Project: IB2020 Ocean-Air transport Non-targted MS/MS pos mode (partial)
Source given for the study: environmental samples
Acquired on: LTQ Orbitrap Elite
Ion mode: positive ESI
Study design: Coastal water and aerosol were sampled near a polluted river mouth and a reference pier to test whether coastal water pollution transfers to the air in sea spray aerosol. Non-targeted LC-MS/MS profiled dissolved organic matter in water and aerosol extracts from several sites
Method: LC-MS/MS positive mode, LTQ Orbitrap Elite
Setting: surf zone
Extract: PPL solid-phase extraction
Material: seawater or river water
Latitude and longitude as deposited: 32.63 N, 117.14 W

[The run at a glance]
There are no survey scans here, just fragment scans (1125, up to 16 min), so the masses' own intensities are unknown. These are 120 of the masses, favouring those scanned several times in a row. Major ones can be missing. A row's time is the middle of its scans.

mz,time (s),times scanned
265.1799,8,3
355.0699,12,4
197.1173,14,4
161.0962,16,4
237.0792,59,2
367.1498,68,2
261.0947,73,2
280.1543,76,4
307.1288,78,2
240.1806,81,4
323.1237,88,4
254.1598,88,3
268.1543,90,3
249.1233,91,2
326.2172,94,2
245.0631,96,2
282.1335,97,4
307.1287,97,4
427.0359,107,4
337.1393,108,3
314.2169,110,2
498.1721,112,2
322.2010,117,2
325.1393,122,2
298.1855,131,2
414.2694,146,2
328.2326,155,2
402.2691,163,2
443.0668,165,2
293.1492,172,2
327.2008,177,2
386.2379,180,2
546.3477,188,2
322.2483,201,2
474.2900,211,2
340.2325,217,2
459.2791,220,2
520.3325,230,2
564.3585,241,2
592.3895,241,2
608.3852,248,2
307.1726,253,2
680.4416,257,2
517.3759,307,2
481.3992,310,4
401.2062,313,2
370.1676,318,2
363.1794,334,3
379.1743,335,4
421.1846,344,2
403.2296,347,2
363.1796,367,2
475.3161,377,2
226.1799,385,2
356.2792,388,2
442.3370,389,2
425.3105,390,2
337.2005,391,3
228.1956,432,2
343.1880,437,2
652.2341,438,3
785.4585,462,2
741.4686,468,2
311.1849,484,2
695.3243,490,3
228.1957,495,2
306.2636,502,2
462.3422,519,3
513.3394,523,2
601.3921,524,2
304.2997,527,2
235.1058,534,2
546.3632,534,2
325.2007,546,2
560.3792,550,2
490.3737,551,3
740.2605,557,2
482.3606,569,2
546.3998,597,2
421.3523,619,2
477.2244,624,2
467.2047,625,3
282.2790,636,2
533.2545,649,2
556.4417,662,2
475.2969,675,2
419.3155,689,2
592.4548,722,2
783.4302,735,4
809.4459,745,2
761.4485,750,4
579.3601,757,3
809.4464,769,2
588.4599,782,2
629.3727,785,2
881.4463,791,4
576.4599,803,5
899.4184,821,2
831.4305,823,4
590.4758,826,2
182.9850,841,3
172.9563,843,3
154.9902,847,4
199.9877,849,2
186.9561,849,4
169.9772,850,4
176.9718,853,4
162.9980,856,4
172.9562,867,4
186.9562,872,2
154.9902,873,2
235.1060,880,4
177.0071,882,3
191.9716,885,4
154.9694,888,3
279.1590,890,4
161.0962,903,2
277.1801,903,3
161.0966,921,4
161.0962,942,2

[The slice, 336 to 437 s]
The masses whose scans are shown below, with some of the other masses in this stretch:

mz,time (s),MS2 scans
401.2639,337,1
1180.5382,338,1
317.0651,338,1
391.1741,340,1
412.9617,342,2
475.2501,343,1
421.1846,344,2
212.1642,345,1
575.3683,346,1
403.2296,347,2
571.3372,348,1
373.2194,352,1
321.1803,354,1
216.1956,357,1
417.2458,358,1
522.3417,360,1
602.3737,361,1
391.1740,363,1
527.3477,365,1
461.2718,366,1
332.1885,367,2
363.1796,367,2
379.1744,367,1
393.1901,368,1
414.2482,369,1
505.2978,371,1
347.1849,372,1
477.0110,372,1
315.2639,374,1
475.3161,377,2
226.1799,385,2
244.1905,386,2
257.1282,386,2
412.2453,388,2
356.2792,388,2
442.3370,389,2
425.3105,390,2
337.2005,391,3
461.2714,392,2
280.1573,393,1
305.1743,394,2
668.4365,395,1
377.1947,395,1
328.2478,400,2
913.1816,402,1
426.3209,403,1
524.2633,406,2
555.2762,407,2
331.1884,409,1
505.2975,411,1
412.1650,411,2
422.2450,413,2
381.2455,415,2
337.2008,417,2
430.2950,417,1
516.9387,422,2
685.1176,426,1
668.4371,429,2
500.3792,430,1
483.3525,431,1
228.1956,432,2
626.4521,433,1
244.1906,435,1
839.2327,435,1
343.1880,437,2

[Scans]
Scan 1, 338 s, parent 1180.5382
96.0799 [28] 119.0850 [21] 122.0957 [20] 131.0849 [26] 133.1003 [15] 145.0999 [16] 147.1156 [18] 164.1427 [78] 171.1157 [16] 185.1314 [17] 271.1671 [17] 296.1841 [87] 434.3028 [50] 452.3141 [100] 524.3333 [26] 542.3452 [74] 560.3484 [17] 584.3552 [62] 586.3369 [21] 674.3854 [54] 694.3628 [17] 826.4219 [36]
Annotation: Fragments with one fitting formula: 171.1157 C13H15+, 164.1427 C11H18N+, 147.1156 C11H15+, 133.1003 C10H13+, 131.0849 C10H11+, 122.0957 C8H12N+, 119.0850 C9H11+, 96.0799 C6H10N+.

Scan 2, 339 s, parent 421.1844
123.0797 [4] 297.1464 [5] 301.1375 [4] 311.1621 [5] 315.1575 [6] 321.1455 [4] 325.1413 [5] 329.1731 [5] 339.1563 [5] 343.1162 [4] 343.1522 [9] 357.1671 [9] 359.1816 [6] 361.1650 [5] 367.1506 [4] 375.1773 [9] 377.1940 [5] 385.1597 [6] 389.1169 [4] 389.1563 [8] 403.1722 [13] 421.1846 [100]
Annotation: Ion C22H29O8+, likely [M+H]+ of C22H28O8; structure open. Confidence 0.87.
Peak formulas, by exact mass:
  123.0797 = C8H11O+
  297.1464 = C19H21O3+
  311.1621 = C20H23O3+
  315.1575 = C19H23O4+
  325.1413 = C20H21O4+
  329.1731 = C20H25O4+ (loss of C2H4O4)
  343.1162 = C19H19O6+
  343.1522 = C20H23O5+ (loss of C2H6O3)
  357.1671 = C21H25O5+ (loss of CH2O2 + H2O)
  375.1773 = C21H27O6+ (loss of CH2O2)
  377.1940 = C21H29O6+ (loss of CO2)
  403.1722 = C22H27O7+ (loss of H2O)
  421.1846 = precursor

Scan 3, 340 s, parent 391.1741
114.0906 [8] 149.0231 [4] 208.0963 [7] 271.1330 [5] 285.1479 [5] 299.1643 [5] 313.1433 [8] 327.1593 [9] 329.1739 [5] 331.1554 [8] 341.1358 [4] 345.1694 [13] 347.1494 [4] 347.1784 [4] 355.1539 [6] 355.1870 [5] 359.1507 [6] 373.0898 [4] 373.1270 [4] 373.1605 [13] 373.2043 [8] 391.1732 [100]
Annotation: Ion C21H27O7+, likely [M+H]+ of C21H26O7; structure open.

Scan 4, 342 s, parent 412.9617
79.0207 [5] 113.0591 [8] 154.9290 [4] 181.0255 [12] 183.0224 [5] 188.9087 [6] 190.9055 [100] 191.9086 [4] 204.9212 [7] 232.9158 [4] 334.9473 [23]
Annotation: Likely inorganic or metal-containing ion. Confidence 0.80.

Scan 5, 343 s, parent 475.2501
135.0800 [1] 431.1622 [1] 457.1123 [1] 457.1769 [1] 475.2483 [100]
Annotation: Ion formula C21H40NaO10+; adduct and structure open. This ion alone may not settle the call.

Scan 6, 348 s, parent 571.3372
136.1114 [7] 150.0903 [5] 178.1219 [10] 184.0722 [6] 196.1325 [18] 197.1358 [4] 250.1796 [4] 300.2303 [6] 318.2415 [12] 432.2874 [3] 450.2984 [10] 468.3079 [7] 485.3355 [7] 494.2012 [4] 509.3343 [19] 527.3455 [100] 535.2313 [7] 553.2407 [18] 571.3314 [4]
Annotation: Tentative formulas, best first: C32H47N2O7+, score 0.31. Neutral losses: CO2 to 527.3455. Fragments with one fitting formula: 136.1114 C9H14N+.

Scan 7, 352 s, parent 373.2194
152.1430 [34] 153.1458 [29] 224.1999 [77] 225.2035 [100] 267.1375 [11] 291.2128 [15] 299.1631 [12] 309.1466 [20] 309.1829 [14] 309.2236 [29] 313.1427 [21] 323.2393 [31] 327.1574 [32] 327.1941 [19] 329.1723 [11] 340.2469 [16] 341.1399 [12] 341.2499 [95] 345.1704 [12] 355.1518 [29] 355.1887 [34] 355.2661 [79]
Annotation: Fragments with one fitting formula: 152.1430 C10H18N+.

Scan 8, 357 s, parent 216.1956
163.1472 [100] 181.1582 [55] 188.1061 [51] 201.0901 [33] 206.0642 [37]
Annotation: Ion C12H26NO2+, likely [M+NH4]+ of C12H22O2; structure open. Confidence 0.80.
Chance of each structure for C12H22O2 [M+NH4]+:
  5-Dodecanolide, CCCCCCCC1CCCC(=O)O1, p=0.08
  gamma-Dodecalactone, CCCCCCCCC1CCC(=O)O1, p=0.06
  10-Methylundecan-4-olide, CC(C)CCCCCC1CCC(=O)O1, p=0.04
  not listed, p=0.82
Peak formulas, by exact mass:
  163.1472 = C12H19+ (loss of 2 H2O + NH3)
  181.1582 = C12H21O+ (loss of H2O + NH3)

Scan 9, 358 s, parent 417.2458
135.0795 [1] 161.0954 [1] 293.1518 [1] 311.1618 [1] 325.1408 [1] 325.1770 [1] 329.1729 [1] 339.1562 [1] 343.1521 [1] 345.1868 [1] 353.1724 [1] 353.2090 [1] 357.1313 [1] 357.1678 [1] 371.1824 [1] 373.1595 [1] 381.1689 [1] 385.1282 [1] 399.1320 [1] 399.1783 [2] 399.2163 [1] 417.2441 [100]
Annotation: Ion formula probably C19H38NaO8+. This ion alone may not settle the call.

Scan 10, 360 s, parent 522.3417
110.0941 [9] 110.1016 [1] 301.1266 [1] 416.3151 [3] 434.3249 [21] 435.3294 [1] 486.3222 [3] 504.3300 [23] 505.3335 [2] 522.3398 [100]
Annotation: Ion formula probably C29H48NO7+. Confidence 0.70.
Peak formulas, by exact mass:
  416.3151 = C26H42NO3+
  434.3249 = C26H44NO4+ (loss of C3H4O3)
  504.3300 = C29H46NO6+ (loss of H2O)
  522.3398 = precursor

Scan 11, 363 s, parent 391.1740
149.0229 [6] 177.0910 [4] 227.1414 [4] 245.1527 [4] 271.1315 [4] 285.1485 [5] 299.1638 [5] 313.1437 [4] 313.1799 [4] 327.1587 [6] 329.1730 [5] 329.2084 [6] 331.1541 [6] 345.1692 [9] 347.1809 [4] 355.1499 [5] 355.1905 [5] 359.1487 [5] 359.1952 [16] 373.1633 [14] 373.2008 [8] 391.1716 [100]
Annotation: Ion formula C21H27O7+; adduct and structure open. A better scan would help confirm this.

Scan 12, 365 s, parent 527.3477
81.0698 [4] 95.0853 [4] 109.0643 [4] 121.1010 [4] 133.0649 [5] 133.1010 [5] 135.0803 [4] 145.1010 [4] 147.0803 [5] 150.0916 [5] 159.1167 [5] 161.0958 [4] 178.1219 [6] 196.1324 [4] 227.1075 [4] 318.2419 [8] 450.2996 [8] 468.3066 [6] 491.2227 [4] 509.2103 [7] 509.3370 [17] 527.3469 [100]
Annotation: Ion formula C31H47N2O5+; adduct and structure open. A better scan would help confirm this. Confidence 0.95.
Peak formulas, by exact mass:
  81.0698 = C6H9+
  95.0853 = C7H11+
  109.0643 = C7H9O+
  121.1010 = C9H13+
  133.0649 = C9H9O+
  133.1010 = C10H13+
  135.0803 = C9H11O+
  145.1010 = C11H13+
  147.0803 = C10H11O+
  150.0916 = C9H12NO+
  159.1167 = C12H15+
  161.0958 = C11H13O+
  178.1219 = C11H16NO+
  196.1324 = C11H18NO2+
  318.2419 = C20H32NO2+
  450.2996 = C29H40NO3+ (loss of C2H7NO2)
  509.3370 = C31H45N2O4+ (loss of H2O)
  527.3469 = precursor

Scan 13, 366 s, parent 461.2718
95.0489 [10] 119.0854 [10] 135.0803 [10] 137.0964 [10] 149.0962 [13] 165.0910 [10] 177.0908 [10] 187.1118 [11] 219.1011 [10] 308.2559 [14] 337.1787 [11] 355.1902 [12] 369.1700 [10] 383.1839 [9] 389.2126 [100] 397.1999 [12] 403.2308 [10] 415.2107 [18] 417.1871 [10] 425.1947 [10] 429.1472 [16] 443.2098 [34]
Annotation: Ion C21H42NaO9+, likely [M+Na]+ of C21H42O9; structure open. This ion alone may not settle the call. Confidence 0.88.
Peak formulas, by exact mass:
  95.0489 = C6H7O+
  119.0854 = C9H11+
  135.0803 = C9H11O+
  137.0964 = C9H13O+
  149.0962 = C10H13O+
  165.0910 = C10H13O2+
  177.0908 = C11H13O2+
  187.1118 = C13H15O+
  219.1011 = C13H15O3+
  389.2126 = C17H34NaO8+ (loss of C4H8O)

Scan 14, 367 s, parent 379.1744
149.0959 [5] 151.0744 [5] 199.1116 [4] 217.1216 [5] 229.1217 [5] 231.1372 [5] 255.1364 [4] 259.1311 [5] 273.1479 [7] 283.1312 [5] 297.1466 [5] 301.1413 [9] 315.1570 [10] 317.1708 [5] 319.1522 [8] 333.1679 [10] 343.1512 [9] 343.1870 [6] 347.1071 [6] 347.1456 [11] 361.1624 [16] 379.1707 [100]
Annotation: Neutral losses: H2O to 361.1624, 2 H2O to 343.1512, CH2O2 to 333.1679, CH2O2 + H2O to 315.1570. Fragments with one fitting formula: 149.0959 C10H13O+.

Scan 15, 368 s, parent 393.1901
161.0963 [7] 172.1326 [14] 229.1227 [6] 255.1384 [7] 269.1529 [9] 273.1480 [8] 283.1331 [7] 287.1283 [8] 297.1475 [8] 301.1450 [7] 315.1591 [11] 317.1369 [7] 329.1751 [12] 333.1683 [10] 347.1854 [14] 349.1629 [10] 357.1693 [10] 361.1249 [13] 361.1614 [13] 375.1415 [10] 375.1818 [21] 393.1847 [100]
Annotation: Neutral losses: C2H4O2 to 333.1683. Fragments with one fitting formula: 172.1326 C9H18NO2+.

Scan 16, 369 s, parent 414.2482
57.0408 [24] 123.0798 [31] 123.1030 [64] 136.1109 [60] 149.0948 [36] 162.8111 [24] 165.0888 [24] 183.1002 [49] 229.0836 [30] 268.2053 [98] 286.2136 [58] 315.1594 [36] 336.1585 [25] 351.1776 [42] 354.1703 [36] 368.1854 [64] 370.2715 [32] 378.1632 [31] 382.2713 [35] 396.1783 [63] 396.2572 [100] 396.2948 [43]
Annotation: Ion formula probably C21H36NO7+. A better scan would help confirm this.

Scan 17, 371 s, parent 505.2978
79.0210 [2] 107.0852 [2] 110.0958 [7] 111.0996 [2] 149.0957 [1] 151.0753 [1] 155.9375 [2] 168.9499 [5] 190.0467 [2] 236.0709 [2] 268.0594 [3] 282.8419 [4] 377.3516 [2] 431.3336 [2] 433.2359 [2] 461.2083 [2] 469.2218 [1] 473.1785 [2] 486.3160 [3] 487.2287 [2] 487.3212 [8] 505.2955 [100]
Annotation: Fragments with one fitting formula: 151.0753 C9H11O2+, 149.0957 C10H13O+, 110.0958 C7H12N+, 107.0852 C8H11+.

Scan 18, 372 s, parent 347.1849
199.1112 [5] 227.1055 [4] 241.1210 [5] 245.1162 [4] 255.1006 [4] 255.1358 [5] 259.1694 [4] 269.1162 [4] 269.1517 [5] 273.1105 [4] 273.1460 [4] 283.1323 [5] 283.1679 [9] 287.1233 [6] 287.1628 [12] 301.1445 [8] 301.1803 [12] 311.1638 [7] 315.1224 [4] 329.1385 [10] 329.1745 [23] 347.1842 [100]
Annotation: Ion C20H27O5+, likely [M+H]+ of C20H26O5; structure open. Confidence 0.74.
Peak formulas, by exact mass:
  199.1112 = C14H15O+
  227.1055 = C15H15O2+
  241.1210 = C16H17O2+
  245.1162 = C15H17O3+
  269.1162 = C17H17O3+
  269.1517 = C18H21O2+ (loss of C2H6O3)
  273.1105 = C16H17O4+ (loss of C4H10O)
  283.1323 = C18H19O3+
  283.1679 = C19H23O2+ (loss of CH2O2 + H2O)
  287.1628 = C18H23O3+ (loss of C2H4O2)
  311.1638 = C20H23O3+ (loss of 2 H2O)
  329.1745 = C20H25O4+ (loss of H2O)
  347.1842 = precursor

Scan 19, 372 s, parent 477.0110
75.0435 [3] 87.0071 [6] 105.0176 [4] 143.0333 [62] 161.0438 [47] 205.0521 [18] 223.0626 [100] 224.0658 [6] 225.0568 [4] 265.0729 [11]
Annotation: Fragments with one fitting formula: 161.0438 C6H9O5+, 143.0333 C6H7O4+, 87.0071 C3H3O3+.

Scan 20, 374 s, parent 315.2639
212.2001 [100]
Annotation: Likely 2-[3-(decanoylamino)propyl-dimethylazaniumyl]acetate, CCCCCCCCCC(=O)NCCC[N+](C)(C)CC(=O)[O-] (C17H34N2O3, [M+H]+). Confidence 0.72.
Chance of each structure for C17H34N2O3 [M+H]+:
  2-[3-(decanoylamino)propyl-dimethylazaniumyl]acetate, CCCCCCCCCC(=O)NCCC[N+](C)(C)CC(=O)[O-], p=0.72
  not listed, p=0.28
Peak formulas, by exact mass:
  212.2001 = C13H26NO+

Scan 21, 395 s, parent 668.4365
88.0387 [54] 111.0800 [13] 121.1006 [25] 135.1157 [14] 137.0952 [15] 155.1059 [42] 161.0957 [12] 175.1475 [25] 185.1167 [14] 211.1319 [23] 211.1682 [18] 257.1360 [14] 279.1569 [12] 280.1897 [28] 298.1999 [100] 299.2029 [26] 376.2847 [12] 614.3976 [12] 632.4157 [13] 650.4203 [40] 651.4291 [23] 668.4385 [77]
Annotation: Fragments with one fitting formula: 155.1059 C9H15O2+, 137.0952 C9H13O+, 135.1157 C10H15+, 121.1006 C9H13+, 111.0800 C7H11O+, 88.0387 C3H6NO2+.

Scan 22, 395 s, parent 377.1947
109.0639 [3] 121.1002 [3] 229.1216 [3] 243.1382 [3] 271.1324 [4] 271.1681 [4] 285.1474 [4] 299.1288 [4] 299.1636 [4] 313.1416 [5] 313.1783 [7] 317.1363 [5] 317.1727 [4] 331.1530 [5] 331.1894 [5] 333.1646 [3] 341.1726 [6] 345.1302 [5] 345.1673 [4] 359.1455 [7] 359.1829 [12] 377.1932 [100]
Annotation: Ion formula probably C21H29O6+. Confidence 0.89.
Chance of each structure for C21H28O6 [M+H]+:
  picrasin B, COC1=C(C)C2CC(=O)OC3CC4C(C)CC(O)C(=O)C4(C)C(C1=O)C32C, p=0.15
  COC1=CC(C)C2CC3OC(=O)CC4C(C)C(=O)C(O)C(C2(C)C1=O)C34C, p=0.05
  COC1=CC(C)C2CC3OC(=O)CC4C(C)C(O)C(=O)C(C2(C)C1=O)C34C, p=0.05
  not listed, p=0.75
Peak formulas, by exact mass:
  109.0639 = C7H9O+
  121.1002 = C9H13+
  229.1216 = C15H17O2+
  271.1324 = C17H19O3+
  271.1681 = C18H23O2+
  285.1474 = C18H21O3+ (loss of C3H8O3)
  299.1636 = C19H23O3+ (loss of C2H6O3)
  313.1416 = C19H21O4+
  313.1783 = C20H25O3+ (loss of CH2O2 + H2O)
  317.1363 = C18H21O5+ (loss of C3H8O)
  317.1727 = C19H25O4+ (loss of C2H4O2)
  331.1530 = C19H23O5+ (loss of C2H6O)
  331.1894 = C20H27O4+ (loss of CH2O2)
  341.1726 = C21H25O4+ (loss of 2 H2O)
  345.1673 = C20H25O5+ (loss of CH4O)
  359.1829 = C21H27O5+ (loss of H2O)
  377.1932 = precursor

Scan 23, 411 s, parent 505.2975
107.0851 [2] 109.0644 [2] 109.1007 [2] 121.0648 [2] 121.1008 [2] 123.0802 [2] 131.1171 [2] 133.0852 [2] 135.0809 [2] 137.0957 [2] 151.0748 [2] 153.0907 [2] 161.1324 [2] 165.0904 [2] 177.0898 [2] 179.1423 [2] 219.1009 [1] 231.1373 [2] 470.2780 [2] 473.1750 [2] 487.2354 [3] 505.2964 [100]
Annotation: Ion C23H46NaO10+, likely [M+Na]+ of C23H46O10; structure open. This ion alone may not settle the call. Confidence 0.85.
Peak formulas, by exact mass:
  107.0851 = C8H11+
  109.0644 = C7H9O+
  109.1007 = C8H13+
  121.0648 = C8H9O+
  121.1008 = C9H13+
  123.0802 = C8H11O+
  133.0852 = C6H13O3+
  137.0957 = C9H13O+
  151.0748 = C9H11O2+
  153.0907 = C9H13O2+
  161.1324 = C12H17+
  165.0904 = C10H13O2+
  177.0898 = C11H13O2+
  179.1423 = C12H19O+
  219.1009 = C13H15O3+
  231.1373 = C15H19O2+
  505.2964 = precursor

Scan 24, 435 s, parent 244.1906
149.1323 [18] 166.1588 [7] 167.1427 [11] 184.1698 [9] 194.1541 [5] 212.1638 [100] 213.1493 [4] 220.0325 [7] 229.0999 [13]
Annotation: Ion C13H26NO3+, likely [M+H]+ of C13H25NO3; structure open. Confidence 0.87.
Peak formulas, by exact mass:
  149.1323 = C11H17+
  166.1588 = C11H20N+ (loss of C2H6O3)
  167.1427 = C11H19O+ (loss of C2H7NO2)
  184.1698 = C11H22NO+ (loss of C2H4O2)
  212.1638 = C12H22NO2+ (loss of CH4O)

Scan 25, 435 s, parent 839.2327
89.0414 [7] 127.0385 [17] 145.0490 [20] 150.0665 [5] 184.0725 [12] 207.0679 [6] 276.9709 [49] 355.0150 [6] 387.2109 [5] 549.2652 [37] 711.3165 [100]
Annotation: Fragments with one fitting formula: 145.0490 C6H9O4+, 127.0385 C6H7O3+.

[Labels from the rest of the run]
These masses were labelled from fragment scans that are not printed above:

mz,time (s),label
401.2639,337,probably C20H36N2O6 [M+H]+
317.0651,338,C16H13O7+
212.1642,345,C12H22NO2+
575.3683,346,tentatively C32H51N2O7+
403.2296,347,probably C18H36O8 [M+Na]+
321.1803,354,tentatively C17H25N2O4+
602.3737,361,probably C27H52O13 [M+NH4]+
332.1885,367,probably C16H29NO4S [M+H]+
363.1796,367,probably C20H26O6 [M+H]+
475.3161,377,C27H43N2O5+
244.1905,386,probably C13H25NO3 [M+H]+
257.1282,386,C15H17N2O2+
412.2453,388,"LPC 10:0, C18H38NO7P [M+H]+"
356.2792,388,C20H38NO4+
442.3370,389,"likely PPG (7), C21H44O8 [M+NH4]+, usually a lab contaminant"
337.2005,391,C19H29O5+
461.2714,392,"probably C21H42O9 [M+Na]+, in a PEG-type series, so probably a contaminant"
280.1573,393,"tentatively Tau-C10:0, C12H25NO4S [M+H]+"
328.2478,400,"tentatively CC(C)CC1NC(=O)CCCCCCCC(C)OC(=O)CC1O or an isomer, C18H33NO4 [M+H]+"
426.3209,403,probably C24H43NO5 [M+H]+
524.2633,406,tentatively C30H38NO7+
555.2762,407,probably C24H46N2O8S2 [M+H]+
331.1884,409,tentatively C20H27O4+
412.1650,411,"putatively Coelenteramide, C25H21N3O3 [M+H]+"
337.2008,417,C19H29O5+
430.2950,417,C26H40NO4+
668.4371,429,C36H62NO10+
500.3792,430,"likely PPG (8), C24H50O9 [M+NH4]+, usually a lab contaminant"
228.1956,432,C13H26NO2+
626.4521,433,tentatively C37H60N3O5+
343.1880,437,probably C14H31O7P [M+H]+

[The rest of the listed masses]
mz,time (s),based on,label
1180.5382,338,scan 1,unlabelled
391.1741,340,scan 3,probably C21H26O7 [M+H]+
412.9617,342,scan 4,probably an inorganic or metal-containing ion
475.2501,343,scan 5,probably C21H40NaO10+
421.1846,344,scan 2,probably C22H28O8 [M+H]+
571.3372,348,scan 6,unlabelled
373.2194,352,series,"probably a PEG-type polymer or detergent, one of a series 44.026 Da apart in neutral mass"
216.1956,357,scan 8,probably C12H22O2 [M+NH4]+
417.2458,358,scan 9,"tentatively C19H38NaO8+, in a PEG-type series, so probably a contaminant"
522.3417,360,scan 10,tentatively C29H48NO7+
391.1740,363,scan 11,probably C21H27O7+
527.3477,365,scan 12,probably C31H47N2O5+
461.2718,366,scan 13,"probably C21H42O9 [M+Na]+, in a PEG-type series, so probably a contaminant"
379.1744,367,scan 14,unlabelled
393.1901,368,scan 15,unlabelled
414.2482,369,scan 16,tentatively C21H36NO7+
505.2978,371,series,"probably a PEG-type polymer or detergent, one of a series 44.026 Da apart in neutral mass"
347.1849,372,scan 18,probably C20H26O5 [M+H]+
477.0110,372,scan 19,unlabelled
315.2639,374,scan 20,"likely 2-[3-(decanoylamino)propyl-dimethylazaniumyl]acetate, C17H34N2O3 [M+H]+, usually a lab contaminant"
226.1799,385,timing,probably [M+H-H2O]+ of the molecule that gives 244.1905 (C13H25NO3)
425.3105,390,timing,"probably [M+H]+ of the molecule that gives 442.3370 (likely PPG (7)), usually a lab contaminant"
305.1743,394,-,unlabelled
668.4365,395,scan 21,unlabelled
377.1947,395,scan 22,tentatively C21H29O6+
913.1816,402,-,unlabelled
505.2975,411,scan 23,"probably C23H46O10 [M+Na]+, in a PEG-type series, so probably a contaminant"
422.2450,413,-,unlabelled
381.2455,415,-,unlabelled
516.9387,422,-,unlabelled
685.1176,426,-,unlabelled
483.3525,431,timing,"probably [M+H]+ of the molecule that gives 500.3792 (likely PPG (8)), usually a lab contaminant"
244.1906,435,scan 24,probably C13H25NO3 [M+H]+
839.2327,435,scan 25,unlabelled

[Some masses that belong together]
- At 386 s, 2 masses probably come from one molecule, C13H25NO3: 244.1905 [M+H]+ and 226.1799 [M+H-H2O]+.
- At 389 s, 2 masses probably come from one molecule, likely PPG (7) (C21H44O8), usually a lab contaminant: 442.3370 [M+NH4]+ and 425.3105 [M+H]+.
- At 430 s, 2 masses probably come from one molecule, likely PPG (8) (C24H50O9), usually a lab contaminant: 500.3792 [M+NH4]+ and 483.3525 [M+H]+.